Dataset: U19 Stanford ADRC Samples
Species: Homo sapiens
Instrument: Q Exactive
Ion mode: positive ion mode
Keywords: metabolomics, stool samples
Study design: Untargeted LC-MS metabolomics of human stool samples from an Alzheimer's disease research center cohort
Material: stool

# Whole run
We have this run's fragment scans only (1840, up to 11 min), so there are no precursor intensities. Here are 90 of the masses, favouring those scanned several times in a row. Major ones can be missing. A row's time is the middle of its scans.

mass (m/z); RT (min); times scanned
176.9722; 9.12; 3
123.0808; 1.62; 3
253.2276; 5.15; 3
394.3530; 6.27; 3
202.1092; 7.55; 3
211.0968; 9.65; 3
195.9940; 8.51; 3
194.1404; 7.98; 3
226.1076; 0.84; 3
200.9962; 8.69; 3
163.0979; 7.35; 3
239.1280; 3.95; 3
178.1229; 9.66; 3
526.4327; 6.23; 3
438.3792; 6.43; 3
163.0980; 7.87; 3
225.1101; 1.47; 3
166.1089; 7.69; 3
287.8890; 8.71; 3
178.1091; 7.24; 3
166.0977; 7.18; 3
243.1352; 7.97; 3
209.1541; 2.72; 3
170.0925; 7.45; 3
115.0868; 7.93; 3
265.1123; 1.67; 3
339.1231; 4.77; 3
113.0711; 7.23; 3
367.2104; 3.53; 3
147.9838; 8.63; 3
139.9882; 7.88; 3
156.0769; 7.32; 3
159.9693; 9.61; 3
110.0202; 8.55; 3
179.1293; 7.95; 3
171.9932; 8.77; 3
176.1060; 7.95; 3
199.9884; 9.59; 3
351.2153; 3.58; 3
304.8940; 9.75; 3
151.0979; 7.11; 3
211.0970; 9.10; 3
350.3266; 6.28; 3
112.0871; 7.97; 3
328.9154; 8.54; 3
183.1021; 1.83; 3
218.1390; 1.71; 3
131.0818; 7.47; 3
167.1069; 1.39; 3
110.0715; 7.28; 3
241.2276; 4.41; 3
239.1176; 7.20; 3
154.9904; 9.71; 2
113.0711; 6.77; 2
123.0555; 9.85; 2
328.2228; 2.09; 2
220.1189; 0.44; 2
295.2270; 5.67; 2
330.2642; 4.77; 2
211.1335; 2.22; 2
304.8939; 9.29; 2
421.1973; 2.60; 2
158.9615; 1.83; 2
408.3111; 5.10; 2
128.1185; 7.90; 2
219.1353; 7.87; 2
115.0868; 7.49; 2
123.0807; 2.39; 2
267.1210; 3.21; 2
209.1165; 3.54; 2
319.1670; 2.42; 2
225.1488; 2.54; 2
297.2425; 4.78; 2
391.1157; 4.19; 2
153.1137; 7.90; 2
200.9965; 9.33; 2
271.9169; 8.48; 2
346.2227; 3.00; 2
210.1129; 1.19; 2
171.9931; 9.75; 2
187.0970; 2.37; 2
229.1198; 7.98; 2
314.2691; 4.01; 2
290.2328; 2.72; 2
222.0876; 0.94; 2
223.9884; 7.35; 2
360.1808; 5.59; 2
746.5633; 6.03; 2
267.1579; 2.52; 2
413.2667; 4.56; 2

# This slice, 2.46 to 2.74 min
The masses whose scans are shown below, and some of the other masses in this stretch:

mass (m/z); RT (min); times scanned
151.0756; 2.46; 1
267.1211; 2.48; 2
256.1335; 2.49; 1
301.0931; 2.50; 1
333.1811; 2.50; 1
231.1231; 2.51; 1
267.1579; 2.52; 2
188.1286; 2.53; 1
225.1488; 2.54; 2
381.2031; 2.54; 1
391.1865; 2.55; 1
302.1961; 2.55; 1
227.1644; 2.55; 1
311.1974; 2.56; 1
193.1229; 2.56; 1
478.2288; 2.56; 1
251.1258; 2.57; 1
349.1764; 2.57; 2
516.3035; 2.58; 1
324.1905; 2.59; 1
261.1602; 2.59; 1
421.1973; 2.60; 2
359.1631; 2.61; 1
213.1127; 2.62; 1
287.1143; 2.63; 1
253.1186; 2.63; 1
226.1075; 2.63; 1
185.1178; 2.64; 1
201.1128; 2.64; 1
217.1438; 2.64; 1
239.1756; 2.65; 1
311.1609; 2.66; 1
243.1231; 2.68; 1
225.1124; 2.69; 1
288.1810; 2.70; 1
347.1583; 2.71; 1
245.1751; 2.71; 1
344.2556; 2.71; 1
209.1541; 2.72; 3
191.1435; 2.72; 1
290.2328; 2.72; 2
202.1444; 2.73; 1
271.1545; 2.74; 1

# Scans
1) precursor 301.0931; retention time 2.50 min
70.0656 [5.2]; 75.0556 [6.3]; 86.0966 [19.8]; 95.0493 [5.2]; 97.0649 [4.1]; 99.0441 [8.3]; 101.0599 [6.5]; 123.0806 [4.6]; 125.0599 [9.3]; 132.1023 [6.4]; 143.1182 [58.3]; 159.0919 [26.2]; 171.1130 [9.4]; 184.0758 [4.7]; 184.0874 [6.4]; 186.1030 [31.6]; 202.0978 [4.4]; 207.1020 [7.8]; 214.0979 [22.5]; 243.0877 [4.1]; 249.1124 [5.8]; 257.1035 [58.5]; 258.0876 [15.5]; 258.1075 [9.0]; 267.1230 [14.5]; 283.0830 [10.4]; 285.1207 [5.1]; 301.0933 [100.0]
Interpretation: Best ion formula, uncertain: C14H13N4O4+. This spectrum alone may not be enough to confirm it. (p = 0.63).
Possible structures for C14H12N4O4 [M+H]+ (probability): 33% 2-(7,8-dimethyl-2,4-dioxobenzo[g]pteridin-10-yl)acetic acid, Cc1cc2nc3c(=O)[nH]c(=O)nc-3n(CC(=O)O)c2cc1C; 67% other
Annotated peaks: 301.0933 precursor; 283.0830 C14H11N4O3+ (H2O lost); 258.0876 C13H12N3O3+ (HNCO lost); 257.1035 C13H13N4O2+ (CO2 lost); 243.0877 C12H11N4O2+ (C2H2O2 lost); 214.0979 C12H12N3O+ (C2HNO3 lost); 202.0978 C11H12N3O+ (C3HNO3 lost); 186.1030 C11H12N3+; 184.0874 C11H10N3+; 184.0758 C12H10NO+; 159.0919 C10H11N2+; 125.0599 C7H9O2+; 99.0441 C5H7O2+; 97.0649 C6H9O+; 95.0493 C6H7O+; 75.0556 C2H7N2O+; 70.0656 C4H8N+

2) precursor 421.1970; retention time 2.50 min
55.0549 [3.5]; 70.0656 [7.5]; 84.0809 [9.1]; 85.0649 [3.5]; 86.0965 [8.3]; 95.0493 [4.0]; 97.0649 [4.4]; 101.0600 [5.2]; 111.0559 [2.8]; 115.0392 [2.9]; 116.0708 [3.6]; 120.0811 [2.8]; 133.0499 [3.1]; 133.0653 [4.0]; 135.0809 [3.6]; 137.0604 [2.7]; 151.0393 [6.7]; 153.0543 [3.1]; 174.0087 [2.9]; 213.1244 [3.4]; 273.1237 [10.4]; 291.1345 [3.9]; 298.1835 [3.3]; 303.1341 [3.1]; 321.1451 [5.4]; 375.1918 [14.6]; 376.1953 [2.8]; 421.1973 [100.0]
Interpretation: Best ion formula, uncertain: C21H29N2O7+. (p = 0.63).
Annotated peaks: 421.1973 precursor; 375.1918 C20H27N2O5+ (CH2O2 lost); 321.1451 C16H21N2O5+; 303.1341 C16H19N2O4+; 291.1345 C15H19N2O4+; 273.1237 C15H17N2O3+; 213.1244 C10H17N2O3+; 153.0543 C8H9O3+; 151.0393 C8H7O3+; 137.0604 C8H9O2+; 135.0809 C9H11O+; 133.0653 C9H9O+; 133.0499 C5H9O4+; 120.0811 C8H10N+; 116.0708 C5H10NO2+; 115.0392 C5H7O3+; 111.0559 C5H7N2O+; 101.0600 C5H9O2+; 97.0649 C6H9O+; 95.0493 C6H7O+; 86.0965 C5H12N+; 85.0649 C5H9O+; 84.0809 C5H10N+; 70.0656 C4H8N+; 55.0549 C4H7+

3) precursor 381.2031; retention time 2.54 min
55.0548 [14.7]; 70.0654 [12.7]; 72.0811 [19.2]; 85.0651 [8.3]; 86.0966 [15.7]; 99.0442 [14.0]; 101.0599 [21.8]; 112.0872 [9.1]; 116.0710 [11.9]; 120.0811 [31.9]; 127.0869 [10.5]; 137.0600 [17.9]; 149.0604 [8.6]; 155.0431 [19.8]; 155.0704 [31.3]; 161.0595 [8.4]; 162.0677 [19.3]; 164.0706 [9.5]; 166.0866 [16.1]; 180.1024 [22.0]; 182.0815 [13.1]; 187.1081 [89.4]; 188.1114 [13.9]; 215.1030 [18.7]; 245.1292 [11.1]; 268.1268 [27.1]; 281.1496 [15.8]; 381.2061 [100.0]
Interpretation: By mass alone: 166.0866 C9H12NO2+, 155.0704 C8H11O3+, 137.0600 C8H9O2+, 127.0869 C6H11N2O+, 120.0811 C8H10N+, 116.0710 C5H10NO2+, 112.0872 C5H10N3+, 101.0599 C5H9O2+, 99.0442 C5H7O2+, 86.0966 C5H12N+, 85.0651 C5H9O+, 72.0811 C4H10N+, 70.0654 C4H8N+, 55.0548 C4H7+. Formula candidates: C19H29N2O6+, score 0.21. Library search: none.

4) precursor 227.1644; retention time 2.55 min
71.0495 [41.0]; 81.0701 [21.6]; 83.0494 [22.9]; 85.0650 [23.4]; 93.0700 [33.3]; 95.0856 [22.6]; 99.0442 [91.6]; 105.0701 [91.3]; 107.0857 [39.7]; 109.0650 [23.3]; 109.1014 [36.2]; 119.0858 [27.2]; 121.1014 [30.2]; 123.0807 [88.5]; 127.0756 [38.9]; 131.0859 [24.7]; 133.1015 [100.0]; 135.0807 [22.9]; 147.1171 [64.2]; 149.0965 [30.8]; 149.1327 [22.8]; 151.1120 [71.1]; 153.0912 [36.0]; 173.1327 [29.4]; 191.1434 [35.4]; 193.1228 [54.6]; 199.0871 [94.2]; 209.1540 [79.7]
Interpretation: Likely formula C13H22O3 ([M+H]+, ion C13H23O3+). (p = 0.95).
Annotated peaks: 209.1540 C13H21O2+ (H2O lost); 193.1228 C12H17O2+; 191.1434 C13H19O+ (2 H2O lost); 173.1327 C13H17+ (3 H2O lost); 153.0912 C9H13O2+ (C4H10O lost); 151.1120 C10H15O+ (C3H8O2 lost); 149.1327 C11H17+ (C2H6O3 lost); 149.0965 C10H13O+; 147.1171 C11H15+; 133.1015 C10H13+; 131.0859 C10H11+; 127.0756 C7H11O2+; 123.0807 C8H11O+; 121.1014 C9H13+; 119.0858 C9H11+; 109.1014 C8H13+; 109.0650 C7H9O+; 107.0857 C8H11+; 105.0701 C8H9+; 99.0442 C5H7O2+; 95.0856 C7H11+; 93.0700 C7H9+; 85.0650 C5H9O+; 83.0494 C5H7O+; 81.0701 C6H9+; 71.0495 C4H7O+

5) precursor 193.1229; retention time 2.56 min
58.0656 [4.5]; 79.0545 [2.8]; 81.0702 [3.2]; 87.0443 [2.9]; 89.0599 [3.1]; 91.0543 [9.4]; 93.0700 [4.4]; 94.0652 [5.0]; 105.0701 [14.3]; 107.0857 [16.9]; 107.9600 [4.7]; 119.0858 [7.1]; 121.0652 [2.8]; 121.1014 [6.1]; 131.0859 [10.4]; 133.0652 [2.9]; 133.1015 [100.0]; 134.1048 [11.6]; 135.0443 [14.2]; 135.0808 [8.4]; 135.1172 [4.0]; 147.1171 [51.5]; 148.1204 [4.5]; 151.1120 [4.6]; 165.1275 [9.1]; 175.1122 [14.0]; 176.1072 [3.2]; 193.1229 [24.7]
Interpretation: The ion is C12H17O2+. (p = 1.00).
Possible structures for C12H16O2 [M+H]+ (probability): 11% CC(=O)OC1CC2CC1C1CC=CC21; 6% C=C(C)C1C=CC2(C)OC(=O)CC2C1; 83% other
Annotated peaks: 193.1229 precursor; 175.1122 C12H15O+ (H2O lost); 165.1275 C11H17O+ (CO lost); 151.1120 C10H15O+ (C2H2O lost); 147.1171 C11H15+ (CH2O2 lost); 135.1172 C10H15+ (C2H2O2 lost); 135.0808 C9H11O+ (C3H6O lost); 135.0443 C8H7O2+ (C4H10 lost); 133.1015 C10H13+ (C2H4O2 lost); 131.0859 C10H11+ (C2H6O2 lost); 121.1014 C9H13+ (C3H4O2 lost); 119.0858 C9H11+ (C3H6O2 lost); 107.0857 C8H11+ (C4H6O2 lost); 105.0701 C8H9+ (C4H8O2 lost); 93.0700 C7H9+; 91.0543 C7H7+

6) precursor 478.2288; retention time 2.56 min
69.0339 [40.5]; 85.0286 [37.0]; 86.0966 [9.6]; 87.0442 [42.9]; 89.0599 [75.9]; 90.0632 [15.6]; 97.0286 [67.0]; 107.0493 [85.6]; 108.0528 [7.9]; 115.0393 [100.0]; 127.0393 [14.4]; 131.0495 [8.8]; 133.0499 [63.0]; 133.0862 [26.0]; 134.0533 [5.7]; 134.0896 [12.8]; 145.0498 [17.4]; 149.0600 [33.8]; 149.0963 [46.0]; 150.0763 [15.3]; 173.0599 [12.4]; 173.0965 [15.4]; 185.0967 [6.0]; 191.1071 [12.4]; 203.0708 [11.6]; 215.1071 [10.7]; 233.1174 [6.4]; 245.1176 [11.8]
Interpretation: The ion is C21H36NO11+. (p = 1.00). Class: Fatty Acyls.
Annotated peaks: 245.1176 C15H17O3+; 233.1174 C14H17O3+; 215.1071 C14H15O2+; 203.0708 C12H11O3+; 191.1071 C12H15O2+; 185.0967 C13H13O+; 173.0965 C12H13O+; 173.0599 C11H9O2+; 150.0763 C5H12NO4+; 149.0963 C10H13O+; 149.0600 C9H9O2+; 145.0498 C6H9O4+; 133.0862 C6H13O3+; 133.0499 C5H9O4+; 131.0495 C9H7O+; 127.0393 C6H7O3+; 115.0393 C5H7O3+; 107.0493 C7H7O+; 97.0286 C5H5O2+; 89.0599 C4H9O2+; 87.0442 C4H7O2+; 85.0286 C4H5O2+; 69.0339 C4H5O+

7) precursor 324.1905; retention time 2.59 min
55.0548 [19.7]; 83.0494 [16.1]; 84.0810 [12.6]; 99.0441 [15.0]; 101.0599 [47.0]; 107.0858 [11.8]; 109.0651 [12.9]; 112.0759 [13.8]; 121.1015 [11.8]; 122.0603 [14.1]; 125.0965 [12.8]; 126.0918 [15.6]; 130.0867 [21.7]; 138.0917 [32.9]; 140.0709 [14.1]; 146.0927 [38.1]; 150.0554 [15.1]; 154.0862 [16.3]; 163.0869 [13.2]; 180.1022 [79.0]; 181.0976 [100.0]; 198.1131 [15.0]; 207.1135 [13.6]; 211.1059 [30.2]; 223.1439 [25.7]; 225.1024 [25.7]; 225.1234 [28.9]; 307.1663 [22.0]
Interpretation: By mass alone: 154.0862 C8H12NO2+, 146.0927 C5H12N3O2+, 140.0709 C7H10NO2+, 138.0917 C8H12NO+, 130.0867 C6H12NO2+, 126.0918 C7H12NO+, 125.0965 C8H13O+, 122.0603 C7H8NO+, 121.1015 C9H13+, 112.0759 C6H10NO+, 109.0651 C7H9O+, 107.0858 C8H11+, 101.0599 C5H9O2+, 99.0441 C5H7O2+, 84.0810 C5H10N+, 83.0494 C5H7O+, 55.0548 C4H7+. Formula candidates: C14H27N3NaO4+, score 0.13. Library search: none.

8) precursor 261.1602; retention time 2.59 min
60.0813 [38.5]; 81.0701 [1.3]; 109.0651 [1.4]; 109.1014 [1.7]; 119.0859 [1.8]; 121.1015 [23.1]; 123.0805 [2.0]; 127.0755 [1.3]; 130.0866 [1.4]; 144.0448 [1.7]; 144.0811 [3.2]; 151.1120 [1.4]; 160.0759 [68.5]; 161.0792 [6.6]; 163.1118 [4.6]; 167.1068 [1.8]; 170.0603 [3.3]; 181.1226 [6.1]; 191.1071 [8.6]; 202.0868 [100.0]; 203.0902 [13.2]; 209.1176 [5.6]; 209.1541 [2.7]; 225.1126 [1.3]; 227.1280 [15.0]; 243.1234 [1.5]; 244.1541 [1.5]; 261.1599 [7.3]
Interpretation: [M]+ of C15H21N2O2, probably COC(=O)C(Cc1c[nH]c2ccccc12)[N+](C)(C)C. (p = 0.70). Class: Carboxylic acids and derivatives.
Possible structures for C15H21N2O2 [M]+ (probability): 70% COC(=O)C(Cc1c[nH]c2ccccc12)[N+](C)(C)C; 30% other
Annotated peaks: 261.1599 precursor; 202.0868 C12H12NO2+ (C3H9N lost); 191.1071 C12H15O2+ (C3H6N2 lost); 181.1226 C11H17O2+ (C4H4N2 lost); 163.1118 C11H15O+ (C4H6N2O lost); 160.0759 C10H10NO+; 121.1015 C9H13+; 60.0813 C3H10N+ protonated trimethylamine

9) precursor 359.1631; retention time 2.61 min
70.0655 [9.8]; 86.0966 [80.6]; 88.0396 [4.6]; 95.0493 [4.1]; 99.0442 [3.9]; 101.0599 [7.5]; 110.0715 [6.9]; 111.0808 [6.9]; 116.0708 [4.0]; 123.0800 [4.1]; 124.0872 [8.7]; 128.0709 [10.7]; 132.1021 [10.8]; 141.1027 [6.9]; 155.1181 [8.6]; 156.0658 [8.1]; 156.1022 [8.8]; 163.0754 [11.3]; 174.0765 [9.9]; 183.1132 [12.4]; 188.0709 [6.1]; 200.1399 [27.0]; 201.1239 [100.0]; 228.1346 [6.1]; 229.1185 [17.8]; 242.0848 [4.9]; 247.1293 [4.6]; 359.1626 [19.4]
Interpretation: By mass alone: 174.0765 C7H12NO4+, 156.1022 C8H14NO2+, 156.0658 C7H10NO3+, 155.1181 C8H15N2O+, 141.1027 C7H13N2O+, 132.1021 C6H14NO2+, 128.0709 C6H10NO2+, 124.0872 C6H10N3+, 111.0808 C7H11O+, 110.0715 C5H8N3+, 101.0599 C5H9O2+, 86.0966 C5H12N+, 70.0655 C4H8N+. Formula: undetermined. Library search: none.

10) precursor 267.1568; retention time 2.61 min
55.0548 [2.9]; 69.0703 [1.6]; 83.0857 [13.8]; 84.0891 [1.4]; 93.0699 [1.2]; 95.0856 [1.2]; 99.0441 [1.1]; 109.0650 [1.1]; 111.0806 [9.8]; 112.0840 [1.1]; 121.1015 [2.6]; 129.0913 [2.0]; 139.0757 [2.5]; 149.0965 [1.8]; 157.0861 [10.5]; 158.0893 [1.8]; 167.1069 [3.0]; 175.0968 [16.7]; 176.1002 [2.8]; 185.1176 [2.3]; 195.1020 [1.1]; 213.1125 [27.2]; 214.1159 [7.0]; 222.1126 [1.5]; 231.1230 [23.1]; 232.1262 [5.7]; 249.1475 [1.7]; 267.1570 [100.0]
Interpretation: Likely formula C13H24O4 ([M+Na]+, ion C13H24NaO4+).

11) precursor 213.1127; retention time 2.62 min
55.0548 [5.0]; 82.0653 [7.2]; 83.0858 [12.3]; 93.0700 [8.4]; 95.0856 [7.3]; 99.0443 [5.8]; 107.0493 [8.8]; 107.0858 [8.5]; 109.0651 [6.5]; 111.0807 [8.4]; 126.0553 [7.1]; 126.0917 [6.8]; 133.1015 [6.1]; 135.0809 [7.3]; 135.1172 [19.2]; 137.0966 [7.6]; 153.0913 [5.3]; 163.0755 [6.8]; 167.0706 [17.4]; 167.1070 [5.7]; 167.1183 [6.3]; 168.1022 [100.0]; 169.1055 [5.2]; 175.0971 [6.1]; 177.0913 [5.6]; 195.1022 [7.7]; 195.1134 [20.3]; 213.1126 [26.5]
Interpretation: Likely formula C11H16O4 ([M+H]+, ion C11H17O4+). Much of the strong signal is not assigned to this ion.

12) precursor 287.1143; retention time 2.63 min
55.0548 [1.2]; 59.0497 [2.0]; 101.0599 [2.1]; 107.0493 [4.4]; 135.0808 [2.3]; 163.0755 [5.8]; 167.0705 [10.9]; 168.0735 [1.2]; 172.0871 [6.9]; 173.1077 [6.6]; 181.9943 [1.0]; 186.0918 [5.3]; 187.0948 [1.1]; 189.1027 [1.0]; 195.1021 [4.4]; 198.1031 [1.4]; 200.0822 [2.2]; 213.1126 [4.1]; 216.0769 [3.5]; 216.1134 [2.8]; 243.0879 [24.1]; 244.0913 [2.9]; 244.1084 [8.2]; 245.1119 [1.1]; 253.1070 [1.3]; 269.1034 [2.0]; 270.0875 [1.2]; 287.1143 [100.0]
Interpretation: [M+H]+ of C14H14N4O3; best candidate, uncertain: 10-(2-hydroxyethyl)-7,8-dimethylbenzo[g]pteridine-2,4-dione, Cc1cc2nc3c(=O)[nH]c(=O)nc-3n(CCO)c2cc1C. (p = 0.55). Class: Pteridines and derivatives.
Possible structures for C14H14N4O3 [M+H]+ (probability): 55% 10-(2-hydroxyethyl)-7,8-dimethylbenzo[g]pteridine-2,4-dione, Cc1cc2nc3c(=O)[nH]c(=O)nc-3n(CCO)c2cc1C; 3% Cc1cc2nc3nc(O)n(CCO)c(=O)c3nc2cc1C (in silico); 42% other
Annotated peaks: 287.1143 precursor; 270.0875 C14H12N3O3+ (NH3 lost); 269.1034 C14H13N4O2+ (H2O lost); 244.1084 C13H14N3O2+ (HNCO lost); 243.0879 C12H11N4O2+ (C2H4O lost); 216.1134 C12H14N3O+ (C2HNO2 lost); 216.0769 C11H10N3O2+ (C3H5NO lost); 200.0822 C11H10N3O+ (C3H5NO2 lost); 198.1031 C12H12N3+ (C2H3NO3 lost); 189.1027 C11H13N2O+ (C3H2N2O2 lost); 186.0918 C12H12NO+; 173.1077 C11H13N2+; 172.0871 C10H10N3+; 167.0705 C9H11O3+; 163.0755 C10H11O2+; 135.0808 C9H11O+; 107.0493 C7H7O+; 101.0599 C5H9O2+; 59.0497 C3H7O+; 55.0548 C4H7+

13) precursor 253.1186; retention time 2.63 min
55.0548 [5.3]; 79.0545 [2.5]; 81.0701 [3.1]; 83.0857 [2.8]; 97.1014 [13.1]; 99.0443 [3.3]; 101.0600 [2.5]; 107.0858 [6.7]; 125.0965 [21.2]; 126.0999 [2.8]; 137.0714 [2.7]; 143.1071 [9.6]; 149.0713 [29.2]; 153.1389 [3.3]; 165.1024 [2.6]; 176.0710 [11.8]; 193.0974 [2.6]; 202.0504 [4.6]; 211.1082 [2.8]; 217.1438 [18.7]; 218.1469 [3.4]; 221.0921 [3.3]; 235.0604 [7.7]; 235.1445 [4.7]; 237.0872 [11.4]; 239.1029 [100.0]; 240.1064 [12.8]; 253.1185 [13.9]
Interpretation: Likely formula C12H16N2O4 ([M+H]+, ion C12H17N2O4+). (p = 0.79).
Annotated peaks: 253.1185 precursor; 239.1029 C11H15N2O4+ (CH2 lost); 237.0872 C11H13N2O4+ (CH4 lost); 176.0710 C10H10NO2+ (C2H7NO2 lost); 149.0713 C8H9N2O+; 143.1071 C8H15O2+; 125.0965 C8H13O+; 107.0858 C8H11+; 97.1014 C7H13+; 55.0548 C4H7+

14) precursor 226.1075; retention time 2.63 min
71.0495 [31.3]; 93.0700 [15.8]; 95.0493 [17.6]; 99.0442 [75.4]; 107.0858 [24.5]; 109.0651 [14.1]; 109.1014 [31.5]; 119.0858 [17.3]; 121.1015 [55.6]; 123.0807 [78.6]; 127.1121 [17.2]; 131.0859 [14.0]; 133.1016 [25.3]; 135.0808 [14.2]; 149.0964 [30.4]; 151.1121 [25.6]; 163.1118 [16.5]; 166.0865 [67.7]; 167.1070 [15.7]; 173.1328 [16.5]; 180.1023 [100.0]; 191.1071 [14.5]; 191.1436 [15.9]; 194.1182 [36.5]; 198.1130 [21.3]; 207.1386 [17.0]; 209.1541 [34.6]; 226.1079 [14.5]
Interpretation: Likely formula C11H15NO4 ([M+H]+, ion C11H16NO4+). (p = 0.86).
Annotated peaks: 226.1079 precursor; 198.1130 C10H16NO3+ (CO lost); 180.1023 C10H14NO2+ (CH2O2 lost); 167.1070 C10H15O2+ (CHNO2 lost); 166.0865 C9H12NO2+ (C2H4O2 lost); 151.1121 C10H15O+ (CHNO3 lost); 149.0964 C10H13O+ (CH3NO3 lost); 135.0808 C9H11O+ (C2H5NO3 lost); 133.1016 C10H13+ (CH3NO4 lost); 131.0859 C10H11+ (CH5NO4 lost); 127.1121 C8H15O+ (C3HNO3 lost); 123.0807 C8H11O+; 121.1015 C9H13+; 119.0858 C9H11+; 109.1014 C8H13+; 109.0651 C7H9O+; 107.0858 C8H11+; 99.0442 C5H7O2+; 95.0493 C6H7O+; 93.0700 C7H9+; 71.0495 C4H7O+

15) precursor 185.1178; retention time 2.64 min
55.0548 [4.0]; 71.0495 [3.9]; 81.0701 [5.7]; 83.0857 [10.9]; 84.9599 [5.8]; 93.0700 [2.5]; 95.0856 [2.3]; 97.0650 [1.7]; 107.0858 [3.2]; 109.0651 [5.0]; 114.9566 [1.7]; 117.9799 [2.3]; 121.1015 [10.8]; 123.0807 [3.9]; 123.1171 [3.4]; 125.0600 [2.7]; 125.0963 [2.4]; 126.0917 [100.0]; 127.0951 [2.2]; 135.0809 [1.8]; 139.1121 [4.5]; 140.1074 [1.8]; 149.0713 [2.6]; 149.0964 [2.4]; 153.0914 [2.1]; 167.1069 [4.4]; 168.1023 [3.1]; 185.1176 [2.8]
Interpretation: Likely formula C10H16O3 ([M+H]+, ion C10H17O3+). Much of the strong signal is not assigned to this ion.

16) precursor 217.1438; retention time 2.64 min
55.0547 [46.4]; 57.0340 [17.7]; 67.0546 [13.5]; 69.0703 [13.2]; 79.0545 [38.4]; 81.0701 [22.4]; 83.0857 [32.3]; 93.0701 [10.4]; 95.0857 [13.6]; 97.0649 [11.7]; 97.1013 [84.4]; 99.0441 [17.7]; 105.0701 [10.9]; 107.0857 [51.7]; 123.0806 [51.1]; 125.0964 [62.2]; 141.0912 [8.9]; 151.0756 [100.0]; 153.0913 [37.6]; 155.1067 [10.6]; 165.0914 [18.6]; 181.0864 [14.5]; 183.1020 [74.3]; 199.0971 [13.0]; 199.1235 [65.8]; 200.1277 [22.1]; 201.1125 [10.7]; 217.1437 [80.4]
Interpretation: A weak lead: MG 8:1, C11H20O4, [M+H]+. (p = 0.55).
Annotated peaks: 217.1437 precursor; 201.1125 C10H17O4+ (CH4 lost); 183.1020 C10H15O3+; 165.0914 C10H13O2+; 155.1067 C9H15O2+ (C2H6O2 lost); 153.0913 C9H13O2+; 151.0756 C9H11O2+; 141.0912 C8H13O2+ (C3H8O2 lost); 125.0964 C8H13O+ (C3H8O3 lost); 123.0806 C8H11O+; 107.0857 C8H11+; 105.0701 C8H9+; 99.0441 C5H7O2+; 97.1013 C7H13+; 97.0649 C6H9O+; 95.0857 C7H11+; 93.0701 C7H9+; 83.0857 C6H11+; 81.0701 C6H9+; 79.0545 C6H7+; 69.0703 C5H9+; 67.0546 C5H7+; 57.0340 C3H5O+; 55.0547 C4H7+

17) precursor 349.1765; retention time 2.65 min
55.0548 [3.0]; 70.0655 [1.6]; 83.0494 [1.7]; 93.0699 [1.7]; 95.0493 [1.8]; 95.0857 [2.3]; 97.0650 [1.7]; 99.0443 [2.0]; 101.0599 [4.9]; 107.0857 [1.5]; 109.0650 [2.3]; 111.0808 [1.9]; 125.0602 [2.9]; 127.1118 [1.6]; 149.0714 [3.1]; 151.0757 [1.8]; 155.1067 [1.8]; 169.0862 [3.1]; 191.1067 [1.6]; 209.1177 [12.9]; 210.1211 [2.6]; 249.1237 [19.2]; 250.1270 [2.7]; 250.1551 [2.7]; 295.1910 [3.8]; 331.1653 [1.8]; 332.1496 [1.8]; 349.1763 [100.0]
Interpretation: Best ion formula, uncertain: C18H25N2O5+. A better scan would help confirm this. (p = 0.78).
Annotated peaks: 349.1763 precursor; 332.1496 C18H22NO5+ (NH3 lost); 331.1653 C18H23N2O4+ (H2O lost); 249.1237 C13H17N2O3+; 209.1177 C12H17O3+; 191.1067 C12H15O2+; 169.0862 C9H13O3+; 155.1067 C9H15O2+; 151.0757 C9H11O2+; 149.0714 C8H9N2O+; 127.1118 C8H15O+; 125.0602 C7H9O2+; 111.0808 C7H11O+; 109.0650 C7H9O+; 107.0857 C8H11+; 101.0599 C5H9O2+; 99.0443 C5H7O2+; 97.0650 C6H9O+; 95.0857 C7H11+; 95.0493 C6H7O+; 93.0699 C7H9+; 83.0494 C5H7O+; 70.0655 C4H8N+; 55.0548 C4H7+

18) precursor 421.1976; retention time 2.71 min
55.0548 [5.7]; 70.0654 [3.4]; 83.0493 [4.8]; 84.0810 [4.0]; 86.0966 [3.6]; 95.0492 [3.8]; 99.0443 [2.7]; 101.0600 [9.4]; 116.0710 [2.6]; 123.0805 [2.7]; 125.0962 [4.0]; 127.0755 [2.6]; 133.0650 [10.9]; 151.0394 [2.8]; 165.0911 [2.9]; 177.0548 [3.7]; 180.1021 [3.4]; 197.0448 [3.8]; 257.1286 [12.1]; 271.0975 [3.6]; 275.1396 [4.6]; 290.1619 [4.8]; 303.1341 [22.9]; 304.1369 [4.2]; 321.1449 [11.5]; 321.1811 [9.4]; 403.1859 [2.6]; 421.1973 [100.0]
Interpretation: Likely formula C21H28N2O7 ([M+H]+, ion C21H29N2O7+). (p = 0.78).
Annotated peaks: 421.1973 precursor; 403.1859 C21H27N2O6+ (H2O lost); 321.1811 C17H25N2O4+; 321.1449 C16H21N2O5+; 303.1341 C16H19N2O4+; 275.1396 C15H19N2O3+; 271.0975 C16H15O4+; 257.1286 C15H17N2O2+; 197.0448 C9H9O5+; 180.1021 C10H14NO2+; 177.0548 C10H9O3+; 165.0911 C10H13O2+; 151.0394 C8H7O3+; 133.0650 C9H9O+; 127.0755 C7H11O2+; 125.0962 C8H13O+; 123.0805 C8H11O+; 116.0710 C5H10NO2+; 101.0600 C5H9O2+; 99.0443 C5H7O2+; 95.0492 C6H7O+; 86.0966 C5H12N+; 84.0810 C5H10N+; 83.0493 C5H7O+; 70.0654 C4H8N+; 55.0548 C4H7+

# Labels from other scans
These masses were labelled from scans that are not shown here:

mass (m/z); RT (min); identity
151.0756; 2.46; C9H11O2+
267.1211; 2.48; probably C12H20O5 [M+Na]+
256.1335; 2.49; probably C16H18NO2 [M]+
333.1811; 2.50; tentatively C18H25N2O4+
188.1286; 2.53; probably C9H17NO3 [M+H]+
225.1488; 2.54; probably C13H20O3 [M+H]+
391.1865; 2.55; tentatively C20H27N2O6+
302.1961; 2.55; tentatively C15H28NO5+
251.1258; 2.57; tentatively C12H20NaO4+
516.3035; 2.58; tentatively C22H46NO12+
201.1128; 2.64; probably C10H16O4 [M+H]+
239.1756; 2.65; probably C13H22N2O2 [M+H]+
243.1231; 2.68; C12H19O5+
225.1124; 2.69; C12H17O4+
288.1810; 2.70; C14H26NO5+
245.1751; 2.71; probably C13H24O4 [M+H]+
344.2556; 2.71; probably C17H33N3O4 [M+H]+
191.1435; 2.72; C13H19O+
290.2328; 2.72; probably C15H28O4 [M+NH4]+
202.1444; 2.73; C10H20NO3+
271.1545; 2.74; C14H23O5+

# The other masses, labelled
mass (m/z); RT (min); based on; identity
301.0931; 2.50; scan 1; tentatively C14H13N4O4+
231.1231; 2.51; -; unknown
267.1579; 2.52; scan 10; probably C13H24O4 [M+Na]+
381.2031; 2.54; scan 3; unknown
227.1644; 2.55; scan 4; probably C13H22O3 [M+H]+
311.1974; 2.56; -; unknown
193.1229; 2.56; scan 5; C12H17O2+
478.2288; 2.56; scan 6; C21H36NO11+
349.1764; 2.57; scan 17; tentatively C18H25N2O5+
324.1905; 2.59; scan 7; unknown
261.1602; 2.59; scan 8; likely COC(=O)C(Cc1c[nH]c2ccccc12)[N+](C)(C)C, C15H21N2O2 [M]+
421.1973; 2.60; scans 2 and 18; probably C21H28N2O7 [M+H]+
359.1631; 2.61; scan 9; unknown
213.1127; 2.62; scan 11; probably C11H16O4 [M+H]+ (the spectrum may be mixed)
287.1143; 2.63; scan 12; tentatively 10-(2-hydroxyethyl)-7,8-dimethylbenzo[g]pteridine-2,4-dione, C14H14N4O3 [M+H]+
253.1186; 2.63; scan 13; probably C12H16N2O4 [M+H]+
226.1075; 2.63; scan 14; probably C11H15NO4 [M+H]+
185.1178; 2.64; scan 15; probably C10H16O3 [M+H]+ (the spectrum may be mixed)
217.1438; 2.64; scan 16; tentatively MG 8:1, C11H20O4 [M+H]+
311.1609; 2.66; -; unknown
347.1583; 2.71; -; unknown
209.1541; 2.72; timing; probably [M+H-2H2O]+ of the molecule that gives 245.1751 (C13H24O4)

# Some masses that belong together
- At 2.71 min, 2 masses probably come from one molecule, C13H24O4: 245.1751 [M+H]+ and 209.1541 [M+H-2H2O]+.